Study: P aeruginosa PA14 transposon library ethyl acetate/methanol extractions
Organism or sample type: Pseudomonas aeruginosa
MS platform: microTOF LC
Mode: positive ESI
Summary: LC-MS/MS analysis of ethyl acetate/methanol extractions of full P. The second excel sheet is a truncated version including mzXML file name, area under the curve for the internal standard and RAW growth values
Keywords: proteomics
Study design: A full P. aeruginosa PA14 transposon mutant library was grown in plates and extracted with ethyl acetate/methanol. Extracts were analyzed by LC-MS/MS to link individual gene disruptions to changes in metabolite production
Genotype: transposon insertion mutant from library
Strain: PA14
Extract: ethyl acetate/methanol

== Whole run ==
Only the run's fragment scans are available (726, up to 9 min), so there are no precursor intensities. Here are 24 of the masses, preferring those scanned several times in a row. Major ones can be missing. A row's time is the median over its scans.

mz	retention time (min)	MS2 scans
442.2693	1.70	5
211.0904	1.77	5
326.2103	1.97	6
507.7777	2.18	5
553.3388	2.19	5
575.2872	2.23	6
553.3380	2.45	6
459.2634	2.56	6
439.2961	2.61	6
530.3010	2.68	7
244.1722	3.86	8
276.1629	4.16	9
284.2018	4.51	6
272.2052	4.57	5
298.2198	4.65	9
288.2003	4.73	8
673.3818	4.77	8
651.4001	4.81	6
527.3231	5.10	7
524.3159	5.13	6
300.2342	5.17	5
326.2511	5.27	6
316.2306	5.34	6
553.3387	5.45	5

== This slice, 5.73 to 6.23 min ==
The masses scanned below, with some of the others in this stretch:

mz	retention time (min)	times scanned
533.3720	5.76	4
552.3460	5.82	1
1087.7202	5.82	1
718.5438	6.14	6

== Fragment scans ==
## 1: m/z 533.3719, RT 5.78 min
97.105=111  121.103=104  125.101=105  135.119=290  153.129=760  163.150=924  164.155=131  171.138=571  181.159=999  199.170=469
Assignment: Assigned product ions: 181.159 C12H21O+, 171.138 C10H19O2+, 153.129 C10H17O+. Tentatively CCCCCCCCCC(CC(=O)OC(CCCCCCC)CC(=O)O)OC1OC(C)C(O)C(O)C1O or a related isomer (C28H52O9, [M+H]+). Estimated probability 0.52. Likely class: Fatty Acyls.
Candidates for C28H52O9 [M+H]+, with the chance of each:
  CCCCCCCCCC(CC(=O)OC(CCCCCCC)CC(=O)O)OC1OC(C)C(O)C(O)C1O, p=26%
  CCCCCCCCCC(CC(=O)O)OC(=O)CC(CCCCCCC)OC1OC(C)C(O)C(O)C1O, p=18%
  other, p=56%

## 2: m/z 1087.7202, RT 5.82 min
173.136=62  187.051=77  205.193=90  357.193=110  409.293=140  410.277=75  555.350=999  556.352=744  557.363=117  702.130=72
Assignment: Appears at about the same time as scan 1, and the two masses fit one molecule, C28H52O9, as [M+H]+ there and [2M+Na]+ here. That would make the ion C56H104NaO18+.

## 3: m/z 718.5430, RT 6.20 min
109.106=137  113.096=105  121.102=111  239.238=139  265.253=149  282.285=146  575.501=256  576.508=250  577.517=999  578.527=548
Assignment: Probably PE 34:1, C39H76NO8P, as [M+H]+. Estimated probability 0.73.

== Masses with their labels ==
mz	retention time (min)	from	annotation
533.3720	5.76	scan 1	tentatively CCCCCCCCCC(CC(=O)OC(CCCCCCC)CC(=O)O)OC1OC(C)C(O)C(O)C1O or an isomer, C28H52O9 [M+H]+
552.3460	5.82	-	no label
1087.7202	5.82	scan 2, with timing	probably [2M+Na]+ of the molecule that gives 533.3720 (C28H52O9)
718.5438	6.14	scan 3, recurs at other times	likely PE 34:1, C39H76NO8P [M+H]+ (perhaps background, or a peak's tail)

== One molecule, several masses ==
- At 5.76 min, 2 masses probably come from one molecule, tentatively CCCCCCCCCC(CC(=O)OC(CCCCCCC)CC(=O)O)OC1OC(C)C(O)C(O)C1O or an isomer (C28H52O9): 533.3720 [M+H]+ and 1087.7202 [2M+Na]+.